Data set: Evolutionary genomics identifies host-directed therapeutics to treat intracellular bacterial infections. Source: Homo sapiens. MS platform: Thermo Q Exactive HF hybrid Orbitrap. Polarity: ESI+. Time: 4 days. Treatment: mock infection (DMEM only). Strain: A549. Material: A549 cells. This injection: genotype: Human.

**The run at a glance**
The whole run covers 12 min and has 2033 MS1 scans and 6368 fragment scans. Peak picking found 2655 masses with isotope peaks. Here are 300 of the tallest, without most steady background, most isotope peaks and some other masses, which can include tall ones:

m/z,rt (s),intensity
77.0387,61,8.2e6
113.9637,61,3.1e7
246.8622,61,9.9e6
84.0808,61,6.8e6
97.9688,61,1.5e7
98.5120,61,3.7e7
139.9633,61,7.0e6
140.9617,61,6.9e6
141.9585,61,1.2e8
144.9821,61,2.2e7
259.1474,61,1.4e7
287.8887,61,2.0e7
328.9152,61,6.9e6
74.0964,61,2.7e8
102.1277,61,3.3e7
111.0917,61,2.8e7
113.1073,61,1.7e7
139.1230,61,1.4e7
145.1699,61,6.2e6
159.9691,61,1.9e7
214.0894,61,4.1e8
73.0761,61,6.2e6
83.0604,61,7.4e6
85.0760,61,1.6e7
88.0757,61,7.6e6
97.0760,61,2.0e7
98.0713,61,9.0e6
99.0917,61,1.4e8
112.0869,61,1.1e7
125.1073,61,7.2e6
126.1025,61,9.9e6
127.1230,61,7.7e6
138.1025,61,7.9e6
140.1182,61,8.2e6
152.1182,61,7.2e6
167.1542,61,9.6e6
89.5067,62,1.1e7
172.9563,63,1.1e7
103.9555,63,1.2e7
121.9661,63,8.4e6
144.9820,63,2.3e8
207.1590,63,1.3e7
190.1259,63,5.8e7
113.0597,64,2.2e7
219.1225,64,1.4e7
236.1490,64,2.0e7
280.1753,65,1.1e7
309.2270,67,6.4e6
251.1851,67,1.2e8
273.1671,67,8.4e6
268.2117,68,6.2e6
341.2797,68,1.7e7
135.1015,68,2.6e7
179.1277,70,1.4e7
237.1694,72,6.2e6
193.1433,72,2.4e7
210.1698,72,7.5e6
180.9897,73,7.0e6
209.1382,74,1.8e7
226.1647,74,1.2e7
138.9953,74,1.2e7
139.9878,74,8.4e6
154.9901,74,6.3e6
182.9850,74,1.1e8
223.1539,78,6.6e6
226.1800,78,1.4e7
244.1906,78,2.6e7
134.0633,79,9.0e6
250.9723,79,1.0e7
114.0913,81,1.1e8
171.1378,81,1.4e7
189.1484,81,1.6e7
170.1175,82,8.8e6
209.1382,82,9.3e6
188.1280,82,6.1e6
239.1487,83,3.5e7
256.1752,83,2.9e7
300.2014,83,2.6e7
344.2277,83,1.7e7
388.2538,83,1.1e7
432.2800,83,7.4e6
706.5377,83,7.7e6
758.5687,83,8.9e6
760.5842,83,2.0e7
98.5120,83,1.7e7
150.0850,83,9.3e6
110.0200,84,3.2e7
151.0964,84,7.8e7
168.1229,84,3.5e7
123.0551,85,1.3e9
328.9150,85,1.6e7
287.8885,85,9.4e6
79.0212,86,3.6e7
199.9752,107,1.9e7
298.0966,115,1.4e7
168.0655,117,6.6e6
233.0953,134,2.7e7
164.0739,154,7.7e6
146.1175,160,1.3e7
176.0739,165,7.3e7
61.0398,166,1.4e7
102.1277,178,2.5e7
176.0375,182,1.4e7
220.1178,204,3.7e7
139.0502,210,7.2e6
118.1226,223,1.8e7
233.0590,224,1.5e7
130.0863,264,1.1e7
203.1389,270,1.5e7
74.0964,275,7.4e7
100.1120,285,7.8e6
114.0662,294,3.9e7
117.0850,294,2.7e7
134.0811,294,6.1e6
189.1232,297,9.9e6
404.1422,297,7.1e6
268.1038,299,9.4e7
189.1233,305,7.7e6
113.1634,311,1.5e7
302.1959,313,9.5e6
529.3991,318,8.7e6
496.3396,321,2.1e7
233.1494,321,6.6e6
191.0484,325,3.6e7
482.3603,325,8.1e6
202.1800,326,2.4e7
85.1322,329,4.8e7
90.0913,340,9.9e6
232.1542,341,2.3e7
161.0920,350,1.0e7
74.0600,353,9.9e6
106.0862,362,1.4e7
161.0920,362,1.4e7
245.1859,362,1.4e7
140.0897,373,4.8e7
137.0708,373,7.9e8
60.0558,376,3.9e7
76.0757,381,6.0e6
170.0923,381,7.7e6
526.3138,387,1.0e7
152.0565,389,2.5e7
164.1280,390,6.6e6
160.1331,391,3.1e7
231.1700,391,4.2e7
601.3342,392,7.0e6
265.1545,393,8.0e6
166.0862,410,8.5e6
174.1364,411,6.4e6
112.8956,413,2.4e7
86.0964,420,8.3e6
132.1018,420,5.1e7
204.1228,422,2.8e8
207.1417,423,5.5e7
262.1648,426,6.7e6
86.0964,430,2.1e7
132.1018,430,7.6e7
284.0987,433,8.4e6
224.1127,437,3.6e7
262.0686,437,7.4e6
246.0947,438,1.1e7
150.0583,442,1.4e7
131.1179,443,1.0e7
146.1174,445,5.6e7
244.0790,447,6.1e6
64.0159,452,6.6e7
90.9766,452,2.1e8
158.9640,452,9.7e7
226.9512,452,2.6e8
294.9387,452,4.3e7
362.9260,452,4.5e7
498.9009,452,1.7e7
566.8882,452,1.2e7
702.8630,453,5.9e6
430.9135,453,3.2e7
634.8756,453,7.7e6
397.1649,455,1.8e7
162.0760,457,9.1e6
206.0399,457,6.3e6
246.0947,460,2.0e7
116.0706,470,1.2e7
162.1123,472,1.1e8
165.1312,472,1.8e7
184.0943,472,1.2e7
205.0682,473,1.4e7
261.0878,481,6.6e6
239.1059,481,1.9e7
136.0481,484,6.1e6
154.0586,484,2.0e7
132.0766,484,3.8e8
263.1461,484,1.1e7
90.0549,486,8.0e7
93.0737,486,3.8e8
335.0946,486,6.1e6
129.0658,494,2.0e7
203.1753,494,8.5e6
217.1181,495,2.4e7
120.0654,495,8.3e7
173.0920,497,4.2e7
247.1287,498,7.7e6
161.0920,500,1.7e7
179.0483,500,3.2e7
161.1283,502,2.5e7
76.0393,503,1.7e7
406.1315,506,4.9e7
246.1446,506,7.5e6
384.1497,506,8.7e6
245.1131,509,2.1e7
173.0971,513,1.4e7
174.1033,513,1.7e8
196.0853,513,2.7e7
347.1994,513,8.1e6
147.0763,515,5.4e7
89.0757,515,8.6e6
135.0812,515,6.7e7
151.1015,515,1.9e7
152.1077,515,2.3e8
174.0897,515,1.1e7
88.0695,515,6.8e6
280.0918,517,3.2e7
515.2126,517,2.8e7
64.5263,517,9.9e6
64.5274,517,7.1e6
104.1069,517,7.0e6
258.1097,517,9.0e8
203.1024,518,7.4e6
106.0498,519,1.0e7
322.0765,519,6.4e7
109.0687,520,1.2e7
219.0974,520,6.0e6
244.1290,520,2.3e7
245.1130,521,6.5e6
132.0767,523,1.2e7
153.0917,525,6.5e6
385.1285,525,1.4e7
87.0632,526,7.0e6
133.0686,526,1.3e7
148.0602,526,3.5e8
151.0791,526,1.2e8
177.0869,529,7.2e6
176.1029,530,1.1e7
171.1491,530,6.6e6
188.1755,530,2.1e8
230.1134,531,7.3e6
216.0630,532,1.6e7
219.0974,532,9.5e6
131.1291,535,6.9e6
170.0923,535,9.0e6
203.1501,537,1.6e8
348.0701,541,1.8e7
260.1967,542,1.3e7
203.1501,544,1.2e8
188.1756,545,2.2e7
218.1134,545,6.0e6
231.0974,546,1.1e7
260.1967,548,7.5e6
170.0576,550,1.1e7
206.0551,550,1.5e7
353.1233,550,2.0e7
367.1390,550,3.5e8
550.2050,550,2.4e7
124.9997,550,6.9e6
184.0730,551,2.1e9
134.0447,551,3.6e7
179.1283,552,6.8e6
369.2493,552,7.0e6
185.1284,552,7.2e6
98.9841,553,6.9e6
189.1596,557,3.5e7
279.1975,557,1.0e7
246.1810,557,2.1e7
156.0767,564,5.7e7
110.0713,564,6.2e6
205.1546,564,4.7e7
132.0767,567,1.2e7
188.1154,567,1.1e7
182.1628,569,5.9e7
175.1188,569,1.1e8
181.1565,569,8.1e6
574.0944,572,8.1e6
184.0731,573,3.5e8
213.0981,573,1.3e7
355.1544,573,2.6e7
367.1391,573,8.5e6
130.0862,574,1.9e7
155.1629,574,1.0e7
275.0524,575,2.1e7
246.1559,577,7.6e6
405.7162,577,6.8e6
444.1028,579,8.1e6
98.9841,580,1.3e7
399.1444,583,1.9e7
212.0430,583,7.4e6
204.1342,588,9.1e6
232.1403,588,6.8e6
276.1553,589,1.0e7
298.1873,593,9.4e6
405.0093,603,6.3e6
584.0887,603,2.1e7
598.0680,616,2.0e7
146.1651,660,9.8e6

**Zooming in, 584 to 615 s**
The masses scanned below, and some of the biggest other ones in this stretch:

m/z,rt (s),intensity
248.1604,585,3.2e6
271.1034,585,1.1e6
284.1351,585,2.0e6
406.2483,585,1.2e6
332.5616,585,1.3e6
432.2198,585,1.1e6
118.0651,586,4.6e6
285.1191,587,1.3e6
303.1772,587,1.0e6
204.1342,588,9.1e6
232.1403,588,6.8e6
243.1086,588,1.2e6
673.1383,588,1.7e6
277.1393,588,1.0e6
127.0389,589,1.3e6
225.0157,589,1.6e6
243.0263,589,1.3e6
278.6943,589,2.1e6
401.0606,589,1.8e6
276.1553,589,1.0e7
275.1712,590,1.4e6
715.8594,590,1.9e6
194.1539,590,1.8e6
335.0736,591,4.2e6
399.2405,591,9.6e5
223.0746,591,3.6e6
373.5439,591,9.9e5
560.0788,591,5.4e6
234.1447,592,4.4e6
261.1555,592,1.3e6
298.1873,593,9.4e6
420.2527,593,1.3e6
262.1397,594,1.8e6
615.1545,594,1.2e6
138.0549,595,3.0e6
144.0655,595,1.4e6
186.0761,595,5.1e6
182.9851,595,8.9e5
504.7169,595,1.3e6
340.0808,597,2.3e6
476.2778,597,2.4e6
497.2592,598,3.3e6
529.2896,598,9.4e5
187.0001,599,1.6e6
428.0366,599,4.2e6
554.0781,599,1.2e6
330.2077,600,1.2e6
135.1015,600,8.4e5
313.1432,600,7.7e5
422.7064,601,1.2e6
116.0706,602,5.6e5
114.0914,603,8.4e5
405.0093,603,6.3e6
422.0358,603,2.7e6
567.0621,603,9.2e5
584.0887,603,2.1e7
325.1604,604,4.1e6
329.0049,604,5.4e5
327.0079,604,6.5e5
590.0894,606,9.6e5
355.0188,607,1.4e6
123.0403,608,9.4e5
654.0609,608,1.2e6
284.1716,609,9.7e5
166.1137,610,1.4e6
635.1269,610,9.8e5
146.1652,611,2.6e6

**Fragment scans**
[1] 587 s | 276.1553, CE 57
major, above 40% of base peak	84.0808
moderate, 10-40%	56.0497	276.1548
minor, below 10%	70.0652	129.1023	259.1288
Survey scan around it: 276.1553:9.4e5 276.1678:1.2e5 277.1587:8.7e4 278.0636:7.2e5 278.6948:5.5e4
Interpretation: [M+H]+ of C11H21N3O5; a weak lead is lysylglutamic acid, NCCCCC(N)C(=O)NC(CCC(=O)O)C(=O)O or something close to it. Estimated probability 0.54.
Annotated peaks: 56.0497 C3H6N+ | 70.0652 C4H8N+ | 84.0808 C5H10N+ | 129.1023 C6H13N2O+ | 259.1288 C11H19N2O5+ | 276.1548 C11H22N3O5+ precursor

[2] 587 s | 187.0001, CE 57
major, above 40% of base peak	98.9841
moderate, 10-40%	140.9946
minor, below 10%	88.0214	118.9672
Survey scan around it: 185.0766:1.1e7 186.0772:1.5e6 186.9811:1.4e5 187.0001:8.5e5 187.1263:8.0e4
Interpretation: Likely 3-phosphoglyceric acid, O=C(O)C(O)COP(=O)(O)O (C3H7O7P, [M+H]+). Estimated probability 0.72. Class: Organooxygen compounds.
Annotated peaks: 98.9841 H4O4P+ | 140.9946 C2H6O5P+
Possible structures for C3H7O7P [M+H]+ (probability): 0.72 3-phosphoglyceric acid, O=C(O)C(O)COP(=O)(O)O | 0.07 2-phosphoglyceric acid, O=C(O)C(CO)OP(=O)(O)O | 0.21 something else

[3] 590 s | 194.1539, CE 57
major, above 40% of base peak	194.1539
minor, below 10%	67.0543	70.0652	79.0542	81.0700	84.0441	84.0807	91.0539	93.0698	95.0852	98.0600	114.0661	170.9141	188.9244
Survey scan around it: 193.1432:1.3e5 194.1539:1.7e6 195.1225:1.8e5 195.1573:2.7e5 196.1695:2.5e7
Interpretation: Ion C12H20NO+, likely [M+H]+ of C12H19NO; structure open. Estimated probability 0.83.
Annotated peaks: 67.0543 C5H7+ | 70.0652 C4H8N+ | 79.0542 C6H7+ | 81.0700 C6H9+ | 84.0441 C4H6NO+ | 84.0807 C5H10N+ | 91.0539 C7H7+ | 93.0698 C7H9+ | 95.0852 C7H11+ | 98.0600 C5H8NO+ | 194.1539 C12H20NO+ precursor
Possible structures for C12H19NO [M+H]+ (probability): 0.15 1-azatricyclo[7.3.1.05,13]tridecan-2-one, O=C1CCC2CCCC3CCCN1C32 | 0.06 4-methyl-9-azatricyclo[7.3.0.03,5]dodecan-8-one, CC1C2CCC(=O)N3CCCC3CC12 | 0.05 C=CCC1CCCC(=O)N2CCCC12 | 0.74 something else

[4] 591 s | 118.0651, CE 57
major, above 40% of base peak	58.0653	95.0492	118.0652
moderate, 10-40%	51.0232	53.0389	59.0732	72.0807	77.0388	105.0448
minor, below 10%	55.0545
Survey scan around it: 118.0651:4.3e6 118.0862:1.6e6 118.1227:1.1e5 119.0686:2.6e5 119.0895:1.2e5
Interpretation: Composition C8H8N+; not identified further.

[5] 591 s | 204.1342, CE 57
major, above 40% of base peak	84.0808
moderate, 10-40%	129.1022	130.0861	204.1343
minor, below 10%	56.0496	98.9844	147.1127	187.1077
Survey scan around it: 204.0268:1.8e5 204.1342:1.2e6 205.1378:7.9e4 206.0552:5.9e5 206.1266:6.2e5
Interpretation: [M+H]+ of C8H17N3O3; a weak lead is GK dipeptide, NCCCCC(NC(=O)CN)C(=O)O or something close to it. Estimated probability 0.52.
Annotated peaks: 56.0496 C3H6N+ | 84.0808 C5H10N+ | 129.1022 C6H13N2O+ | 130.0861 C6H12NO2+ | 147.1127 C6H15N2O2+ | 187.1077 C8H15N2O3+ | 204.1343 C8H18N3O3+ precursor

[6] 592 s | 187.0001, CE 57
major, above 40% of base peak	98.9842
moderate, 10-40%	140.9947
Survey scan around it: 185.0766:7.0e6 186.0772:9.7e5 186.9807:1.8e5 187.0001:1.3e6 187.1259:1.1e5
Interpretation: Likely 3-phosphoglyceric acid, O=C(O)C(O)COP(=O)(O)O (C3H7O7P, [M+H]+). Estimated probability 0.72.
Annotated peaks: 98.9842 H4O4P+ | 140.9947 C2H6O5P+
Possible structures for C3H7O7P [M+H]+ (probability): 0.72 3-phosphoglyceric acid, O=C(O)C(O)COP(=O)(O)O | 0.07 2-phosphoglyceric acid, O=C(O)C(CO)OP(=O)(O)O | 0.21 something else

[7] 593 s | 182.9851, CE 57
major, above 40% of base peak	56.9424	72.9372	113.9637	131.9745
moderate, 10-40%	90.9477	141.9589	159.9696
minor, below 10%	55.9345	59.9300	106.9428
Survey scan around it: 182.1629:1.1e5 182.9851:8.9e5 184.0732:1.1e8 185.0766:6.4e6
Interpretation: Reads as inorganic or metal-containing ion. Estimated probability 0.80.

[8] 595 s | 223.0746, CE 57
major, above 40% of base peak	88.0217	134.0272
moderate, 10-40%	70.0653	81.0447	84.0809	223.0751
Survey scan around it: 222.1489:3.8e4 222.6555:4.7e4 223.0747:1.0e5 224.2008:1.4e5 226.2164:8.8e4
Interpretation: Likely Cystathionine, NC(CCSCC(N)C(=O)O)C(=O)O (C7H14N2O4S, [M+H]+). Estimated probability 0.88.
Annotated peaks: 70.0653 C4H8N+ | 81.0447 C4H5N2+ | 84.0809 C5H10N+ | 88.0217 C3H6NS+ | 134.0272 C4H8NO2S+ | 223.0751 C7H15N2O4S+ precursor
Possible structures for C7H14N2O4S [M+H]+ (probability): 0.88 Cystathionine, NC(CCSCC(N)C(=O)O)C(=O)O | 0.12 something else

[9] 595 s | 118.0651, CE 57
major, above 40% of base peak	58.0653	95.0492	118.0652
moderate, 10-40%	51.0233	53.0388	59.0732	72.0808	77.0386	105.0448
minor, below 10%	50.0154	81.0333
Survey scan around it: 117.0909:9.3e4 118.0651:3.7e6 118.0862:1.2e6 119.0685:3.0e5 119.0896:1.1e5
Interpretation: Composition C8H8N+; not identified further.

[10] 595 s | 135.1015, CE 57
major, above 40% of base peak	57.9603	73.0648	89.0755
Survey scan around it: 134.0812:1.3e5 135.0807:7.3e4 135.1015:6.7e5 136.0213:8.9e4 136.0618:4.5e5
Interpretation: Ion C6H15O3+, likely [M+H]+ of C6H14O3; structure open.

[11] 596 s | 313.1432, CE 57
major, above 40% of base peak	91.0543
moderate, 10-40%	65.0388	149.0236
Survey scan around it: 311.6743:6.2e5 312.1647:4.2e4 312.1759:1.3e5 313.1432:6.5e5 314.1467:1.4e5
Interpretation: Likely Benzyl butyl phthalate, CCCCOC(=O)c1ccccc1C(=O)OCc1ccccc1 or a close isomer (C19H20O4, [M+H]+). Estimated probability 0.85.
Annotated peaks: 65.0388 C5H5+ | 91.0543 C7H7+ | 149.0236 C8H5O3+

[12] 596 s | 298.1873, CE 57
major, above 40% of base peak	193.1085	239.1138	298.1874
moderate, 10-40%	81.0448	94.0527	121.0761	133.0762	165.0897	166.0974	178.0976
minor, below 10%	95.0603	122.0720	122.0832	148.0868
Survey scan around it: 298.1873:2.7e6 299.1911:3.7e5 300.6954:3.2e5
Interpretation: Likely Diphthamide, C[N+](C)(C)C(CCc1nc(CC(N)C(=O)O)c[nH]1)C(N)=O (C13H24N5O3, [M]+). Estimated probability 0.71.
Annotated peaks: 81.0448 C4H5N2+ | 94.0527 C5H6N2+• | 95.0603 C5H7N2+ | 121.0761 C7H9N2+ | 122.0720 C6H8N3+ | 133.0762 C8H9N2+ | 148.0868 C8H10N3+ | 165.0897 C8H11N3O+• | 166.0974 C8H12N3O+ | 178.0976 C9H12N3O+ | 193.1085 C9H13N4O+ | 239.1138 C10H15N4O3+ | 298.1874 C13H24N5O3+ precursor
Possible structures for C13H24N5O3 [M]+ (probability): 0.71 Diphthamide, C[N+](C)(C)C(CCc1nc(CC(N)C(=O)O)c[nH]1)C(N)=O | 0.29 something else

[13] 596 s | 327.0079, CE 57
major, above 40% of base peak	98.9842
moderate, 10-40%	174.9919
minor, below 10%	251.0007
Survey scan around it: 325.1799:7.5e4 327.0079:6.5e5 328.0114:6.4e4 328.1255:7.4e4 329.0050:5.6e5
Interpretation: Best ion formula, uncertain: C9H19Cl3O4P+. Estimated probability 0.88.

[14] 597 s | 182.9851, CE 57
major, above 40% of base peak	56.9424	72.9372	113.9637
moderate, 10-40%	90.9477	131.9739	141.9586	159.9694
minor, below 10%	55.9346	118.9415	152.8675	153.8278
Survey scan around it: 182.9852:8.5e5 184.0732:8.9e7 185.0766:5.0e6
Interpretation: Reads as inorganic or metal-containing ion. Estimated probability 0.80.

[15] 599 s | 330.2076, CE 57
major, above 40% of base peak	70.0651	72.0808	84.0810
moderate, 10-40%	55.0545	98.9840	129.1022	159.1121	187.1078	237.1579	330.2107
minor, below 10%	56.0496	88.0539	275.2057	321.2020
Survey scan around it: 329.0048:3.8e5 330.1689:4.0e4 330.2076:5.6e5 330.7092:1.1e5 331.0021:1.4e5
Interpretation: Small ions: 129.1022 C6H13N2O+, 84.0810 C5H10N+, 72.0808 C4H10N+, 70.0651 C4H8N+, 56.0496 C3H6N+, 55.0545 C4H7+. Commonly read as 84.0810 (lysine or pipecolate immonium), 70.0651 (proline immonium), though other structures fit. No confident formula. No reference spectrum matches.

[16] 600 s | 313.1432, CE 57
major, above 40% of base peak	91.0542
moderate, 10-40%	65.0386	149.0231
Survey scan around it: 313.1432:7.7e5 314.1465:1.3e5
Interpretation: Likely Benzyl butyl phthalate, CCCCOC(=O)c1ccccc1C(=O)OCc1ccccc1 or a close isomer (C19H20O4, [M+H]+). Estimated probability 0.85.
Annotated peaks: 65.0386 C5H5+ | 91.0542 C7H7+ | 149.0231 C8H5O3+

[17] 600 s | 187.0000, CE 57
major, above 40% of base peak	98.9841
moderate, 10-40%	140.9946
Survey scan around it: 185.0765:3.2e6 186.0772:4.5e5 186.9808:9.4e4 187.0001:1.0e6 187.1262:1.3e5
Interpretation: Likely 3-phosphoglyceric acid, O=C(O)C(O)COP(=O)(O)O (C3H7O7P, [M+H]+). Estimated probability 0.72. Class: Organooxygen compounds.
Annotated peaks: 98.9841 H4O4P+ | 140.9946 C2H6O5P+
Possible structures for C3H7O7P [M+H]+ (probability): 0.72 3-phosphoglyceric acid, O=C(O)C(O)COP(=O)(O)O | 0.07 2-phosphoglyceric acid, O=C(O)C(CO)OP(=O)(O)O | 0.21 something else

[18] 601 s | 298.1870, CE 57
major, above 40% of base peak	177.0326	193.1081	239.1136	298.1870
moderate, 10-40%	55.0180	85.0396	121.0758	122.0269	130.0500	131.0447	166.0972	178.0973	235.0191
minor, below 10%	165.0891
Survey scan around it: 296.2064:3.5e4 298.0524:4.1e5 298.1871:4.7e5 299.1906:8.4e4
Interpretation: Tentatively Diphthamide, C[N+](C)(C)C(CCc1nc(CC(N)C(=O)O)c[nH]1)C(N)=O (C13H24N5O3, [M]+). A better scan would help confirm this. Estimated probability 0.67.
Annotated peaks: 55.0180 C3H3O+ | 85.0396 C3H5N2O+ | 121.0758 C7H9N2+ | 130.0500 C5H8NO3+ | 131.0447 C4H7N2O3+ | 166.0972 C8H12N3O+ | 178.0973 C9H12N3O+ | 193.1081 C9H13N4O+ | 239.1136 C10H15N4O3+ | 298.1870 C13H24N5O3+ precursor
Possible structures for C13H24N5O3 [M]+ (probability): 0.67 Diphthamide, C[N+](C)(C)C(CCc1nc(CC(N)C(=O)O)c[nH]1)C(N)=O | 0.33 something else

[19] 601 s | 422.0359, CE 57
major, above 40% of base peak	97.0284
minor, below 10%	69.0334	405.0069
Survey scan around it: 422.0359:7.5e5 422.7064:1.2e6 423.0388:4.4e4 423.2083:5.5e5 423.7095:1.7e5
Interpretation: Likely Uridine 5'-diphosphate, O=c1ccn(C2OC(COP(=O)(O)OP(=O)(O)O)C(O)C2O)c(=O)[nH]1 (C9H14N2O12P2, [M+NH4]+). Estimated probability 0.84.
Annotated peaks: 69.0334 C4H5O+ | 97.0284 C5H5O2+
Possible structures for C9H14N2O12P2 [M+NH4]+ (probability): 0.84 Uridine 5'-diphosphate, O=c1ccn(C2OC(COP(=O)(O)OP(=O)(O)O)C(O)C2O)c(=O)[nH]1 | 0.16 something else

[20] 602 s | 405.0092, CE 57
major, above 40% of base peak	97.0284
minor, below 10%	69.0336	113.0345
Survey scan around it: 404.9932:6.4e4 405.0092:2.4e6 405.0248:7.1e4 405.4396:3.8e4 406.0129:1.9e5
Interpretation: Elutes with scan 19, and the two masses fit one molecule, C9H14N2O12P2, as [M+NH4]+ there and [M+H]+ here. Putatively Uridine 5'-diphosphate (C9H14N2O12P2, [M+H]+): O=c1ccn(C2OC(COP(=O)(O)OP(=O)(O)O)C(O)C2O)c(=O)[nH]1.
Annotated peaks: 69.0336 C4H5O+ | 97.0284 C5H5O2+ | 113.0345 C4H5N2O2+

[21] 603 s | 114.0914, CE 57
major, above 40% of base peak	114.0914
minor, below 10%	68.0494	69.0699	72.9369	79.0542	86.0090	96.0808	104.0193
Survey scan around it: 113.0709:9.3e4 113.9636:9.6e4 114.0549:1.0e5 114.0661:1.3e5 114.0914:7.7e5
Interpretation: Ion C6H12NO+, likely [M+H]+ of C6H11NO; structure open. Estimated probability 0.78.
Annotated peaks: 68.0494 C4H6N+ | 69.0699 C5H9+ | 79.0542 C6H7+ | 96.0808 C6H10N+ | 114.0914 C6H12NO+ precursor
Possible structures (probability): 0.28 Caprolactam, OC1=NCCCCC1 as [M+H]+ | 0.06 Aminocaproic acid, NCCCCCC(=O)O as [M+H-H2O]+ | 0.66 something else

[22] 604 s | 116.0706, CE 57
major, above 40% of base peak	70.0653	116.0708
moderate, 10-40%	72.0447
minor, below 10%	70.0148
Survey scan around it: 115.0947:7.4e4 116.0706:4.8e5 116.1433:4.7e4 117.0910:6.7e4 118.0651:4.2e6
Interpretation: Ion C5H10NO2+, likely [M+H]+ of C5H9NO2; structure open. Estimated probability 0.81.
Annotated peaks: 70.0653 C4H8N+ | 72.0447 C3H6NO+ | 116.0708 C5H10NO2+ precursor
Possible structures for C5H9NO2 [M+H]+ (probability): 0.32 Proline, O=C(O)C1CCCN1 | 0.03 Allylglycine, C=CCC(N)C(=O)O | 0.65 something else

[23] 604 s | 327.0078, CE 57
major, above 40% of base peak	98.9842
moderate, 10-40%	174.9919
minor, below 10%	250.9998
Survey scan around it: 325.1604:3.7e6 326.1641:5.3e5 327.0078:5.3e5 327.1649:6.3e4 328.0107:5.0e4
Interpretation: Best ion formula, uncertain: C9H19Cl3O4P+. Estimated probability 0.88. Class: Organic phosphoric acids and derivatives.

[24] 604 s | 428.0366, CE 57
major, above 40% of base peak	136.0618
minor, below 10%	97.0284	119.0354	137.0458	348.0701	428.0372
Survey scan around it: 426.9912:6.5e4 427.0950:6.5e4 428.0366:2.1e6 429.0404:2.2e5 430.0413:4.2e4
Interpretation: Tentatively Adenosine 5'-diphosphate, Nc1ncnc2c1ncn2C1OC(COP(=O)(O)OP(=O)(O)O)C(O)C1O (C10H15N5O10P2, [M+H]+). Estimated probability 0.69.
Annotated peaks: 97.0284 C5H5O2+ | 119.0354 C5H3N4+ | 136.0618 C5H6N5+ | 137.0458 C5H5N4O+ | 348.0701 C10H15N5O7P+ | 428.0372 C10H16N5O10P2+ precursor
Possible structures for C10H15N5O10P2 [M+H]+ (probability): 0.69 Adenosine 5'-diphosphate, Nc1ncnc2c1ncn2C1OC(COP(=O)(O)OP(=O)(O)O)C(O)C1O | 0.05 Adenosine 3',5'-diphosphate, Nc1ncnc2c1ncn2C1OC(COP(=O)(O)O)C(OP(=O)(O)O)C1O | 0.26 something else

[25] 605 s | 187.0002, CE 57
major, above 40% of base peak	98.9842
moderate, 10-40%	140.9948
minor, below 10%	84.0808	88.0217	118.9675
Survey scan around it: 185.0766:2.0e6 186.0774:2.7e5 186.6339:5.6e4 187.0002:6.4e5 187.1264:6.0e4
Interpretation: Likely 3-phosphoglyceric acid, O=C(O)C(O)COP(=O)(O)O (C3H7O7P, [M+H]+). Estimated probability 0.72. Class: Organooxygen compounds.
Annotated peaks: 98.9842 H4O4P+ | 140.9948 C2H6O5P+
Possible structures for C3H7O7P [M+H]+ (probability): 0.72 3-phosphoglyceric acid, O=C(O)C(O)COP(=O)(O)O | 0.07 2-phosphoglyceric acid, O=C(O)C(CO)OP(=O)(O)O | 0.21 something else

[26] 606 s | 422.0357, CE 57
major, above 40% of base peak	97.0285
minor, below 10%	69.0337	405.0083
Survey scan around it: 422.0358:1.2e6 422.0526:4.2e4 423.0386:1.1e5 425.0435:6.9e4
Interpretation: Likely Uridine 5'-diphosphate, O=c1ccn(C2OC(COP(=O)(O)OP(=O)(O)O)C(O)C2O)c(=O)[nH]1 (C9H14N2O12P2, [M+NH4]+). Estimated probability 0.85. Class: Pyrimidine nucleotides.
Annotated peaks: 69.0337 C4H5O+ | 97.0285 C5H5O2+ | 405.0083 C9H15N2O12P2+
Possible structures for C9H14N2O12P2 [M+NH4]+ (probability): 0.85 Uridine 5'-diphosphate, O=c1ccn(C2OC(COP(=O)(O)OP(=O)(O)O)C(O)C2O)c(=O)[nH]1 | 0.15 something else

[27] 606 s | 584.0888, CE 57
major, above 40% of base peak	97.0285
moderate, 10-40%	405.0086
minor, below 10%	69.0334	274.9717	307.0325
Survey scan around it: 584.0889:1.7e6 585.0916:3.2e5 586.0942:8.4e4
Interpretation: [M+NH4]+ of C15H24N2O17P2; a weak lead is Uridine diphosphate glucose, O=c1nc(O)ccn1C1OC(COP(=O)(O)OP(=O)(O)OC2OC(CO)C(O)C(O)C2O)C(O)C1O or something close to it. Estimated probability 0.59.
Annotated peaks: 69.0334 C4H5O+ | 97.0285 C5H5O2+ | 274.9717 C5H9O9P2+ | 307.0325 C9H12N2O8P+ | 405.0086 C9H15N2O12P2+

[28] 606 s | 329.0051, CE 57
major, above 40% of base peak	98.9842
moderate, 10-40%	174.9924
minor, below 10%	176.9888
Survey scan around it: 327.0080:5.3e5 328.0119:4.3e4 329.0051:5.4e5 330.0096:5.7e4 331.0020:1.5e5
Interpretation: Best ion formula, uncertain: C9H19Cl3O4P+. The selected precursor is its M+2 isotope peak. Estimated probability 0.78.

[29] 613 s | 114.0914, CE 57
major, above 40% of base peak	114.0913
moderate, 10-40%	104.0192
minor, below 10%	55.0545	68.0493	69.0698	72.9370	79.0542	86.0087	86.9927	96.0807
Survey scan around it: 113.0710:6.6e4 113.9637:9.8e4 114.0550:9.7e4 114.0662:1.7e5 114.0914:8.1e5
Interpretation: Composition C6H12NO+; not identified further. Estimated probability 1.00.
Annotated peaks: 55.0545 C4H7+ | 68.0493 C4H6N+ | 69.0698 C5H9+ | 79.0542 C6H7+ | 96.0807 C6H10N+ | 114.0913 C6H12NO+ precursor
Possible structures (probability): 0.38 Caprolactam, OC1=NCCCCC1 as [M+H]+ | 0.10 Aminocaproic acid, NCCCCCC(=O)O as [M+H-H2O]+ | 0.05 Cyclohexanone oxime, ON=C1CCCCC1 as [M+H]+ | 0.47 something else

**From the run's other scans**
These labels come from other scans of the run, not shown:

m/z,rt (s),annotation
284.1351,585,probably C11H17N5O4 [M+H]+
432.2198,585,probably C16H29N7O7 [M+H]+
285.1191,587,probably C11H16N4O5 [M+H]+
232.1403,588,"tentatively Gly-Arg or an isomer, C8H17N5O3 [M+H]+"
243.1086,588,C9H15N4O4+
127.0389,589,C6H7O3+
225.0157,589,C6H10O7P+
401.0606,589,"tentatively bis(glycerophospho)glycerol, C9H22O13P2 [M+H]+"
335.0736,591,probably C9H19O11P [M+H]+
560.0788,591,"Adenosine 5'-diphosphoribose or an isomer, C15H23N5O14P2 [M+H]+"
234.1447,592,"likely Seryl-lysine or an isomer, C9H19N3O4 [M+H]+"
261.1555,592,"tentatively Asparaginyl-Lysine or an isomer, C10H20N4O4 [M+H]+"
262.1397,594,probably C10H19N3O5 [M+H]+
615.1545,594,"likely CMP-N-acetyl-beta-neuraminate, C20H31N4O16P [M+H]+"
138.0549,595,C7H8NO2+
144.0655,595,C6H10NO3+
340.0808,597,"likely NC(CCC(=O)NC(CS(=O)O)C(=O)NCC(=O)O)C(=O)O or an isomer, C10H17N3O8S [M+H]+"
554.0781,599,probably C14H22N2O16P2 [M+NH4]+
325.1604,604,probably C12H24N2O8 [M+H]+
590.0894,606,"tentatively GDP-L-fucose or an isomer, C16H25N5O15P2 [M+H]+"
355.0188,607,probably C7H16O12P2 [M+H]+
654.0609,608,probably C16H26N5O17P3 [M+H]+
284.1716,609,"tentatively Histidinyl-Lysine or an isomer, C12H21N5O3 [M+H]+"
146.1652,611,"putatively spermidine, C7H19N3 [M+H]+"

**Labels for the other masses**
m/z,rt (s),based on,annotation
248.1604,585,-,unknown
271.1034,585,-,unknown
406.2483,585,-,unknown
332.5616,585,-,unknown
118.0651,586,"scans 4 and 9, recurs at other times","probably C8H8N+ (perhaps background, or a peak's tail)"
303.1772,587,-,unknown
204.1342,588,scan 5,"tentatively GK dipeptide or an isomer, C8H17N3O3 [M+H]+"
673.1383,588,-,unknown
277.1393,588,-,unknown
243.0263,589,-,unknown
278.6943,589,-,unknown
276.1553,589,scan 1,"tentatively lysylglutamic acid or an isomer, C11H21N3O5 [M+H]+"
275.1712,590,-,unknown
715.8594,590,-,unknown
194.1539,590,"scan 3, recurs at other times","probably C12H19NO [M+H]+ (perhaps background, or a peak's tail)"
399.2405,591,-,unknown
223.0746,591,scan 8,"likely Cystathionine, C7H14N2O4S [M+H]+"
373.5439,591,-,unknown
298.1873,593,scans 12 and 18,"likely Diphthamide, C13H24N5O3 [M]+"
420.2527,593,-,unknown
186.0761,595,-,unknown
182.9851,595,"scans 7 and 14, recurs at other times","probably an inorganic or metal-containing ion (perhaps background, or a peak's tail)"
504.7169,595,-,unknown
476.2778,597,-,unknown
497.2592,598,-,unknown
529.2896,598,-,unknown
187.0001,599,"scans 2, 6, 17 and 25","likely 3-phosphoglyceric acid, C3H7O7P [M+H]+"
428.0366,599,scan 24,"tentatively Adenosine 5'-diphosphate, C10H15N5O10P2 [M+H]+"
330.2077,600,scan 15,unknown
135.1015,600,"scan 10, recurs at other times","probably C6H14O3 [M+H]+ (perhaps background, or a peak's tail)"
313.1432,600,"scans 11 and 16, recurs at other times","likely Benzyl butyl phthalate or an isomer, C19H20O4 [M+H]+, usually a lab contaminant (perhaps background, or a peak's tail)"
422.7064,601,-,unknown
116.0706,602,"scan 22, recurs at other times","probably C5H9NO2 [M+H]+ (perhaps background, or a peak's tail)"
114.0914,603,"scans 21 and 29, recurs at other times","probably C6H11NO [M+H]+ (perhaps background, or a peak's tail)"
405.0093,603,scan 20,"putatively Uridine 5'-diphosphate, C9H14N2O12P2 [M+H]+"
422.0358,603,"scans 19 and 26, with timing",probably [M+NH4]+ of the molecule that gives 405.0093 (putatively Uridine 5'-diphosphate)
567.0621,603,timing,probably [M+H]+ of the molecule that gives 584.0887 (tentatively Uridine diphosphate glucose or an isomer)
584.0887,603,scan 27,"tentatively Uridine diphosphate glucose or an isomer, C15H24N2O17P2 [M+NH4]+"
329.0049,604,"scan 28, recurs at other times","perhaps an isotope peak of C9H19Cl3O4P+ (perhaps background, or a peak's tail)"
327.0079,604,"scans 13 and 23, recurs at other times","tentatively C9H19Cl3O4P+ (perhaps background, or a peak's tail)"
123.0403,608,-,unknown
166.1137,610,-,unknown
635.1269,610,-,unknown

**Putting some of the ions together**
- At 603 s, 2 masses probably come from one molecule, putatively Uridine 5'-diphosphate (C9H14N2O12P2): 405.0093 [M+H]+ and 422.0358 [M+NH4]+.
- At 603 s, 2 masses probably come from one molecule, tentatively Uridine diphosphate glucose or an isomer (C15H24N2O17P2): 584.0887 [M+NH4]+ and 567.0621 [M+H]+.